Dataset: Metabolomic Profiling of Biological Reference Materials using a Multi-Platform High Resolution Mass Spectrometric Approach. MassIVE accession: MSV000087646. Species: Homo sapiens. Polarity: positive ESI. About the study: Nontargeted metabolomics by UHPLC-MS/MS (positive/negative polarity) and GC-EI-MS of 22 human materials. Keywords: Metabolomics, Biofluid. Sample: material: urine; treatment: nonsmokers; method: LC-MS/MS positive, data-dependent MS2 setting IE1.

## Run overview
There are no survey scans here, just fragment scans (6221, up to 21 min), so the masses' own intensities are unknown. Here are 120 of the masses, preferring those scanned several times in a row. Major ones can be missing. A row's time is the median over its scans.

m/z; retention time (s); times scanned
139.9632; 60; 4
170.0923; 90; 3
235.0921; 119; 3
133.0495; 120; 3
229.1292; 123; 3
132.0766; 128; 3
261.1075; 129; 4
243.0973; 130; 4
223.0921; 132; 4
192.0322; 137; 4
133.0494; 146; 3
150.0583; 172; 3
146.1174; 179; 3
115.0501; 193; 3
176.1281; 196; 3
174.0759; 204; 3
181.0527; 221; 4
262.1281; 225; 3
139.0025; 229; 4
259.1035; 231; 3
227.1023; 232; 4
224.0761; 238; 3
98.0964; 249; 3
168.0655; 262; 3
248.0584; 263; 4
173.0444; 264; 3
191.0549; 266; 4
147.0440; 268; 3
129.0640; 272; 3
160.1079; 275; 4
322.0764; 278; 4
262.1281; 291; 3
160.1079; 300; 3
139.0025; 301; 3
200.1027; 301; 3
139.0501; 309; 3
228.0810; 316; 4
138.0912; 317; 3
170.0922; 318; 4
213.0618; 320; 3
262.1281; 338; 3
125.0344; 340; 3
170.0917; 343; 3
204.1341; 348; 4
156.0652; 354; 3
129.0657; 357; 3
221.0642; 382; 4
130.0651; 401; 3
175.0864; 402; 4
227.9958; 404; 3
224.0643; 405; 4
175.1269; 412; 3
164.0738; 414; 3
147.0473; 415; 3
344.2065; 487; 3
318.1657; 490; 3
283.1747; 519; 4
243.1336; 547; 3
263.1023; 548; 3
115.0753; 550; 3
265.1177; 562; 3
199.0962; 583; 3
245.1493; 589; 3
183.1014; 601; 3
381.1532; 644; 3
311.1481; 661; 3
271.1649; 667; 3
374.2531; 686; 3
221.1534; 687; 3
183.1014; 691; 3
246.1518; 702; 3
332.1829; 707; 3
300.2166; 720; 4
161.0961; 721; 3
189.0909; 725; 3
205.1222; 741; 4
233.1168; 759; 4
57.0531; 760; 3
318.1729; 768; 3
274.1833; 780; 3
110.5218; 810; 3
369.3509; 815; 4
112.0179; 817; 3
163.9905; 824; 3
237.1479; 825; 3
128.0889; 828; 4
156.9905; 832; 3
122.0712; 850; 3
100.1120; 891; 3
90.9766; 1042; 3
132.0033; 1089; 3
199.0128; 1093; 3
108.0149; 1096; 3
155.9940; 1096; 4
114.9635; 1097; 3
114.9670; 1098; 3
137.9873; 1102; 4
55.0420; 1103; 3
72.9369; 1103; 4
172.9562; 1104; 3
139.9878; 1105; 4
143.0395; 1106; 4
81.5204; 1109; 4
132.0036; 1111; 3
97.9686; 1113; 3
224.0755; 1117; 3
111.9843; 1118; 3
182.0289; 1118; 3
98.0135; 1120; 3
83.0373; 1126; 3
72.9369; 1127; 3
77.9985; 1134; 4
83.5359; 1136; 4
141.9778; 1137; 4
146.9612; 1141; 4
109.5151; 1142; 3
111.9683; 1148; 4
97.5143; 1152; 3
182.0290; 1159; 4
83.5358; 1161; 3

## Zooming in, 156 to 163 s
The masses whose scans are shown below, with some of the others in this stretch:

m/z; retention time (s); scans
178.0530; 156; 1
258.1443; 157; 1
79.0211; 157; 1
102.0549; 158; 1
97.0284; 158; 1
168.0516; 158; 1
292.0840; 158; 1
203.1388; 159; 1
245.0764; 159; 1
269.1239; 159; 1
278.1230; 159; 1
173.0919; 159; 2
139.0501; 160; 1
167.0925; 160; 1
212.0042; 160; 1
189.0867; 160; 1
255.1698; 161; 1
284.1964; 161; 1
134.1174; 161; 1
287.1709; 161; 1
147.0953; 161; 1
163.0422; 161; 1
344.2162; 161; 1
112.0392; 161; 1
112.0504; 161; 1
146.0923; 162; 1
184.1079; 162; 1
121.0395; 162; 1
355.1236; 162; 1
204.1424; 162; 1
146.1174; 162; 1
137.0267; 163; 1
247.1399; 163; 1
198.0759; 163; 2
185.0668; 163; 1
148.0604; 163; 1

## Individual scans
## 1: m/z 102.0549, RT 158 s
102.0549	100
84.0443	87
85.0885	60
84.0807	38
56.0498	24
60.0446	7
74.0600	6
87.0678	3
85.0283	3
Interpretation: Composition C4H8NO2+; not identified further. Possibly formed in the source.
Fragment ions: 56.0498 C3H6N+; 60.0446 C2H6NO+; 74.0600 C3H8NO+; 84.0443 C4H6NO+; 102.0549 C4H8NO2+ (precursor)

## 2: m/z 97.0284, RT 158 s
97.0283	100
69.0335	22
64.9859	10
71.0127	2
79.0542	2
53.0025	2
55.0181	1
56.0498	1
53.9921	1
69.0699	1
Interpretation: Tentative composition C5H5O2+. Possibly formed in the source.
Fragment ions: 53.0025 C3HO+; 55.0181 C3H3O+; 69.0335 C4H5O+; 71.0127 C3H3O2+; 97.0283 C5H5O2+ (precursor)

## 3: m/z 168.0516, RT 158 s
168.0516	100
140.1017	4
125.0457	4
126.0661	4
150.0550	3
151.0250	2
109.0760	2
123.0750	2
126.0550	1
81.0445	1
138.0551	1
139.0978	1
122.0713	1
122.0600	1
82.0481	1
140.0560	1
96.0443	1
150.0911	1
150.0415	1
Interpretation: Likely formula C5H5N5O2 ([M+H]+, ion C5H6N5O2+).

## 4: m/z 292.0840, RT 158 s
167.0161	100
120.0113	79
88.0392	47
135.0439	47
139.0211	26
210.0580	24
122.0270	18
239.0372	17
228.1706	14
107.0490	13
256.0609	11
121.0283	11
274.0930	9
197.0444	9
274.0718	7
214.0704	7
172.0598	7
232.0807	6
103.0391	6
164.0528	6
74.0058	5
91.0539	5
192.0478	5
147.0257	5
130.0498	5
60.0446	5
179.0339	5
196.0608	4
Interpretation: Tentatively Hawkinsin, NC(CSC1CC(O)C=CC1(O)CC(=O)O)C(=O)O (C11H17NO6S, [M+H]+). Class: Carboxylic acids and derivatives.
Fragment ions: 60.0446 C2H6NO+; 74.0058 C2H4NS+; 88.0392 C3H6NO2+; 91.0539 C7H7+; 103.0391 C4H7O3+; 107.0490 C7H7O+; 120.0113 C3H6NO2S+; 121.0283 C7H5O2+; 122.0270 C3H8NO2S+; 130.0498 C5H8NO3+; 135.0439 C8H7O2+; 139.0211 C7H7OS+; 147.0257 C9H7S+; 164.0528 C9H10NS+; 167.0161 C8H7O2S+; 172.0598 C7H10NO4+; 179.0339 C9H7O4+; 192.0478 C10H10NOS+; 196.0608 C9H10NO4+; 197.0444 C9H9O5+; 210.0580 C10H12NO2S+; 214.0704 C9H12NO5+; 232.0807 C9H14NO6+; 239.0372 C11H11O4S+
Ranked candidates for C11H17NO6S [M+H]+: Hawkinsin, NC(CSC1CC(O)C=CC1(O)CC(=O)O)C(=O)O (59%); other (41%)

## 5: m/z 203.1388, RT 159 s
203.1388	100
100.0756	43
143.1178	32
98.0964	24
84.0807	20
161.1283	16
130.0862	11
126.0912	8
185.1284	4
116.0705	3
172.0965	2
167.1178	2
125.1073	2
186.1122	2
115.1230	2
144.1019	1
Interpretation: Composition C9H19N2O3+; not identified further. Class: Carboxylic acids and derivatives.
Fragment ions: 84.0807 C5H10N+; 98.0964 C6H12N+; 100.0756 C5H10NO+; 116.0705 C5H10NO2+; 125.1073 C7H13N2+; 126.0912 C7H12NO+; 130.0862 C6H12NO2+; 143.1178 C7H15N2O+; 161.1283 C7H17N2O2+; 167.1178 C9H15N2O+; 172.0965 C8H14NO3+; 185.1284 C9H17N2O2+; 186.1122 C9H16NO3+; 203.1388 C9H19N2O3+ (precursor)

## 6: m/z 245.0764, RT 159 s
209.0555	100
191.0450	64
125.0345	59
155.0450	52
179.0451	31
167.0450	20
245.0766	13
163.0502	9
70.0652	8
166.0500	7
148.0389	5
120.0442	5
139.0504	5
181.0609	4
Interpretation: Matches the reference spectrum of Pseudouridine. Formula C9H12N2O6, ion [M+H]+, structure c1nc(O)nc(O)c1C1OC(CO)C(O)C1O. Compound class: Nucleosides, nucleotides, and analogues > Nucleoside and nucleotide analogues.
Fragment ions: 120.0442 C7H6NO+; 125.0345 C5H5N2O2+; 139.0504 C6H7N2O2+; 148.0389 C8H6NO2+; 155.0450 C6H7N2O3+; 163.0502 C8H7N2O2+; 166.0500 C8H8NO3+; 167.0450 C7H7N2O3+; 179.0451 C8H7N2O3+; 181.0609 C8H9N2O3+; 191.0450 C9H7N2O3+; 209.0555 C9H9N2O4+; 245.0766 C9H13N2O6+ (precursor)

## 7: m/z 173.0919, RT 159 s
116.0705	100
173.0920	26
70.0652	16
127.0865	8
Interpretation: [M+H]+ of C7H12N2O3: Glycyl-L-proline, NCC(=O)N1CCCC1C(=O)O, or an isomer much like it. Class: Carboxylic acids and derivatives.
Fragment ions: 70.0652 C4H8N+; 116.0705 C5H10NO2+; 127.0865 C6H11N2O+; 173.0920 C7H13N2O3+ (precursor)

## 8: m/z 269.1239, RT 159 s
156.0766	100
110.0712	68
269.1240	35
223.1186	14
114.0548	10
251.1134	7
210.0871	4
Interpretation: Neutral formula C11H16N4O4 ([M+H]+); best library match N-Acetyl-L-carnosine, SMILES CC(=O)NCCC(=O)NC(Cc1cnc[nH]1)C(=O)O. Belongs to Organic acids and derivatives > Peptidomimetics.
Fragment ions: 110.0712 C5H8N3+ histidine immonium; 114.0548 C5H8NO2+ from *C(=O)CCNC(C)=O; 156.0766 C6H10N3O2+ from *NC(Cc1cnc[nH]1)C(=O)O; 210.0871 C9H12N3O3+ from *CCC(=O)NC(Cc1cnc[nH]1)C(=O)O; 223.1186 C10H15N4O2+; 251.1134 C11H15N4O3+; 269.1240 C11H17N4O4+ (precursor)

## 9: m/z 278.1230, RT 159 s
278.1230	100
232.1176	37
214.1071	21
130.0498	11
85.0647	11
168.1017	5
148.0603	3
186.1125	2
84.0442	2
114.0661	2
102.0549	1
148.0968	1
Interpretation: Likely formula C11H19NO7 ([M+H]+, ion C11H20NO7+). Class: Carboxylic acids and derivatives.
Fragment ions: 84.0442 C4H6NO+; 85.0647 C5H9O+; 130.0498 C5H8NO3+; 148.0603 C5H10NO4+; 168.1017 C9H14NO2+; 186.1125 C9H16NO3+; 214.1071 C10H16NO4+; 232.1176 C10H18NO5+; 278.1230 C11H20NO7+ (precursor)

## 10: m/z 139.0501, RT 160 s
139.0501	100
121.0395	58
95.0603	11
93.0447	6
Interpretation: Urocanic acid, C6H6N2O2, [M+H]+, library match (level 2). SMILES O=C(O)C=Cc1c[nH]cn1. (Organoheterocyclic compounds / Azoles).
Fragment ions: 93.0447 C5H5N2+; 95.0603 C5H7N2+; 121.0395 C6H5N2O+; 139.0501 C6H7N2O2+ (precursor)

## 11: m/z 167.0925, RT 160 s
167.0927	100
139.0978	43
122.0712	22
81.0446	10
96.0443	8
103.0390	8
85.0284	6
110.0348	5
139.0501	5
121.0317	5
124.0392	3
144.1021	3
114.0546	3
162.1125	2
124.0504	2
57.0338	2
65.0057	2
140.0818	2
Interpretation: Likely formula C7H10N4O ([M+H]+, ion C7H11N4O+).
Fragment ions: 57.0338 C3H5O+; 81.0446 C4H5N2+; 96.0443 C5H6NO+; 110.0348 C4H4N3O+; 122.0712 C6H8N3+; 124.0504 C5H6N3O+; 139.0978 C6H11N4+; 140.0818 C6H10N3O+; 167.0927 C7H11N4O+ (precursor)
Ranked candidates for C7H10N4O [M+H]+: 4-amino-5-formamidomethyl-2-methylpyrimidine, Cc1ncc(CNC=O)c(N)n1 (44%); other (56%)

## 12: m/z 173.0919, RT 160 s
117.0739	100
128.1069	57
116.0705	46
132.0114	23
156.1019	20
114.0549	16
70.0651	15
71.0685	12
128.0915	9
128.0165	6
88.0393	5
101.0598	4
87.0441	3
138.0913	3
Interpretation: Likely formula C7H12N2O3 ([M+H]+, ion C7H13N2O3+). Some main peaks are unassigned, so the spectrum may be mixed.

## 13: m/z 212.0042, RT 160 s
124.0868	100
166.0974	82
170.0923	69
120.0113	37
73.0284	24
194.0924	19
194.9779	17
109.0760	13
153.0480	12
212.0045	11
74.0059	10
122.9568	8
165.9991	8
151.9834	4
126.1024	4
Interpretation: Neutral losses: NH3 to 194.9779. No formula scored well. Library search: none.

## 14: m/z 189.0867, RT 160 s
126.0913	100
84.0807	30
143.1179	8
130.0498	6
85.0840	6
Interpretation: Likely formula C7H12N2O4 ([M+H]+, ion C7H13N2O4+).

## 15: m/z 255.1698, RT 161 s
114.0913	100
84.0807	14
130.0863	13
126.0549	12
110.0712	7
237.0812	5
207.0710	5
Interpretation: Tentative composition C13H23N2O3+. This ion alone may not settle the call.
Fragment ions: 84.0807 C5H10N+; 114.0913 C6H12NO+; 126.0549 C6H8NO2+; 130.0863 C6H12NO2+

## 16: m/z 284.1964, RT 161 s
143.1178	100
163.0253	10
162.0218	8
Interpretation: Tentative composition C14H26N3O3+.
Fragment ions: 143.1178 C7H15N2O+

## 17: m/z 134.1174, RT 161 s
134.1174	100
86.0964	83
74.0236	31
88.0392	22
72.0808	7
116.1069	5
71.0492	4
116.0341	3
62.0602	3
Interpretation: Composition C6H16NO2+; not identified further. Class: Organonitrogen compounds.
Fragment ions: 71.0492 C4H7O+; 72.0808 C4H10N+; 86.0964 C5H12N+; 116.1069 C6H14NO+; 134.1174 C6H16NO2+ (precursor)

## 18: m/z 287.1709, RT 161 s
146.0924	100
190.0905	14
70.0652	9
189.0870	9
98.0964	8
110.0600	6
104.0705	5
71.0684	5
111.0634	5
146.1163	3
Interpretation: Tentative formulas, best first: C12H23N4O4+, score 0.67. Top candidate: [M+H]+ of C12H22N4O4. Under C12H23N4O4+: assigned ions: 189.0870 C7H13N2O4+, 146.0924 C5H12N3O2+, 110.0600 C6H8NO+, 104.0705 C4H10NO2+, 98.0964 C6H12N+, 70.0652 C4H8N+. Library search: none.

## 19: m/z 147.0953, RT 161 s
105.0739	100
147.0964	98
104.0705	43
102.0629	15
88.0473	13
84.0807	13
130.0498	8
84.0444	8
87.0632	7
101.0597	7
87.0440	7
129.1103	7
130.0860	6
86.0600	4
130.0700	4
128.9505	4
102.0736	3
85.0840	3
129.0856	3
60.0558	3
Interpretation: Composition C5H12N3O2+; not identified further. What was isolated is the M+1 isotope of that ion.

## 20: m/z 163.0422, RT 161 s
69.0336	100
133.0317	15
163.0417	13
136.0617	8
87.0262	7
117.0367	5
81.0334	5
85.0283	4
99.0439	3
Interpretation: Tentative composition C6H11O3S+.
Fragment ions: 69.0336 C4H5O+; 81.0334 C5H5O+; 87.0262 C4H7S+; 117.0367 C5H9OS+; 133.0317 C5H9O2S+; 163.0417 C6H11O3S+ (precursor)

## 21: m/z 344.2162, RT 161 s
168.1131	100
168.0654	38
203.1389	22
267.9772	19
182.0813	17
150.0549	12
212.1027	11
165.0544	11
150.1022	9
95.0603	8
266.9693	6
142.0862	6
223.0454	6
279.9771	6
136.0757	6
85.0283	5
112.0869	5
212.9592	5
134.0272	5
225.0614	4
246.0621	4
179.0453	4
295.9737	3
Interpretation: Low-mass fragments fit 168.1131 C8H14N3O+, 168.0654 C8H10NO3+, 150.1022 C8H12N3+, 142.0862 C7H12NO2+, 136.0757 C8H10NO+, 95.0603 C5H7N2+, 85.0283 C4H5O2+. No formula scored well. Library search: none.

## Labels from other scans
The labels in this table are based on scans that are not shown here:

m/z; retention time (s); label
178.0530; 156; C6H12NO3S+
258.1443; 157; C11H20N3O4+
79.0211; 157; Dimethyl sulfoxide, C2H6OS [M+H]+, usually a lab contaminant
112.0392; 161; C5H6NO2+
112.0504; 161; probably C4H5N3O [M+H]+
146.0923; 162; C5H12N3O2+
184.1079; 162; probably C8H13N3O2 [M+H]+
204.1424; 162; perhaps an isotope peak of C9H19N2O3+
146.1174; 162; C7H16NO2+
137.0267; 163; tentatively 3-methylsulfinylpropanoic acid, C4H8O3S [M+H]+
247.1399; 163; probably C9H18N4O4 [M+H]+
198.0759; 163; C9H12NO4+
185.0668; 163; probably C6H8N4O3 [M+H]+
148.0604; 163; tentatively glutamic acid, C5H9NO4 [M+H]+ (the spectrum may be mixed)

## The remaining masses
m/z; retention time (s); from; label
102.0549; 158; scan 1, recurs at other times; C4H8NO2+ (perhaps background, or a peak's tail)
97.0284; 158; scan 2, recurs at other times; tentatively C5H5O2+ (perhaps background, or a peak's tail)
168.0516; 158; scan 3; probably C5H5N5O2 [M+H]+
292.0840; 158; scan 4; tentatively Hawkinsin, C11H17NO6S [M+H]+
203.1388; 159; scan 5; C9H19N2O3+
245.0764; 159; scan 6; putatively Pseudouridine, C9H12N2O6 [M+H]+
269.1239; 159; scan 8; putatively N-Acetyl-L-carnosine, C11H16N4O4 [M+H]+
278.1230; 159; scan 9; probably C11H19NO7 [M+H]+
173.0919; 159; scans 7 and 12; Glycyl-L-proline or an isomer, C7H12N2O3 [M+H]+
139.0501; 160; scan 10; putatively Urocanic acid, C6H6N2O2 [M+H]+
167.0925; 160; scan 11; probably C7H10N4O [M+H]+
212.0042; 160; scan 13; not assigned
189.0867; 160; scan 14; probably C7H12N2O4 [M+H]+
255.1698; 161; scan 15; tentatively C13H23N2O3+
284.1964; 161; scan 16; tentatively C14H26N3O3+
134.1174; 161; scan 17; C6H16NO2+
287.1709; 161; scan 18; not assigned
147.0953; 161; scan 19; perhaps an isotope peak of C5H12N3O2+
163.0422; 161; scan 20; tentatively C6H11O3S+
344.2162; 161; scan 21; not assigned
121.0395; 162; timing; probably [M+H-H2O]+ of the molecule that gives 139.0501 (putatively Urocanic acid)
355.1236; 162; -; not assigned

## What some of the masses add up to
- At 160 s, 2 masses probably come from one molecule, putatively Urocanic acid (C6H6N2O2): 139.0501 [M+H]+ and 121.0395 [M+H-H2O]+.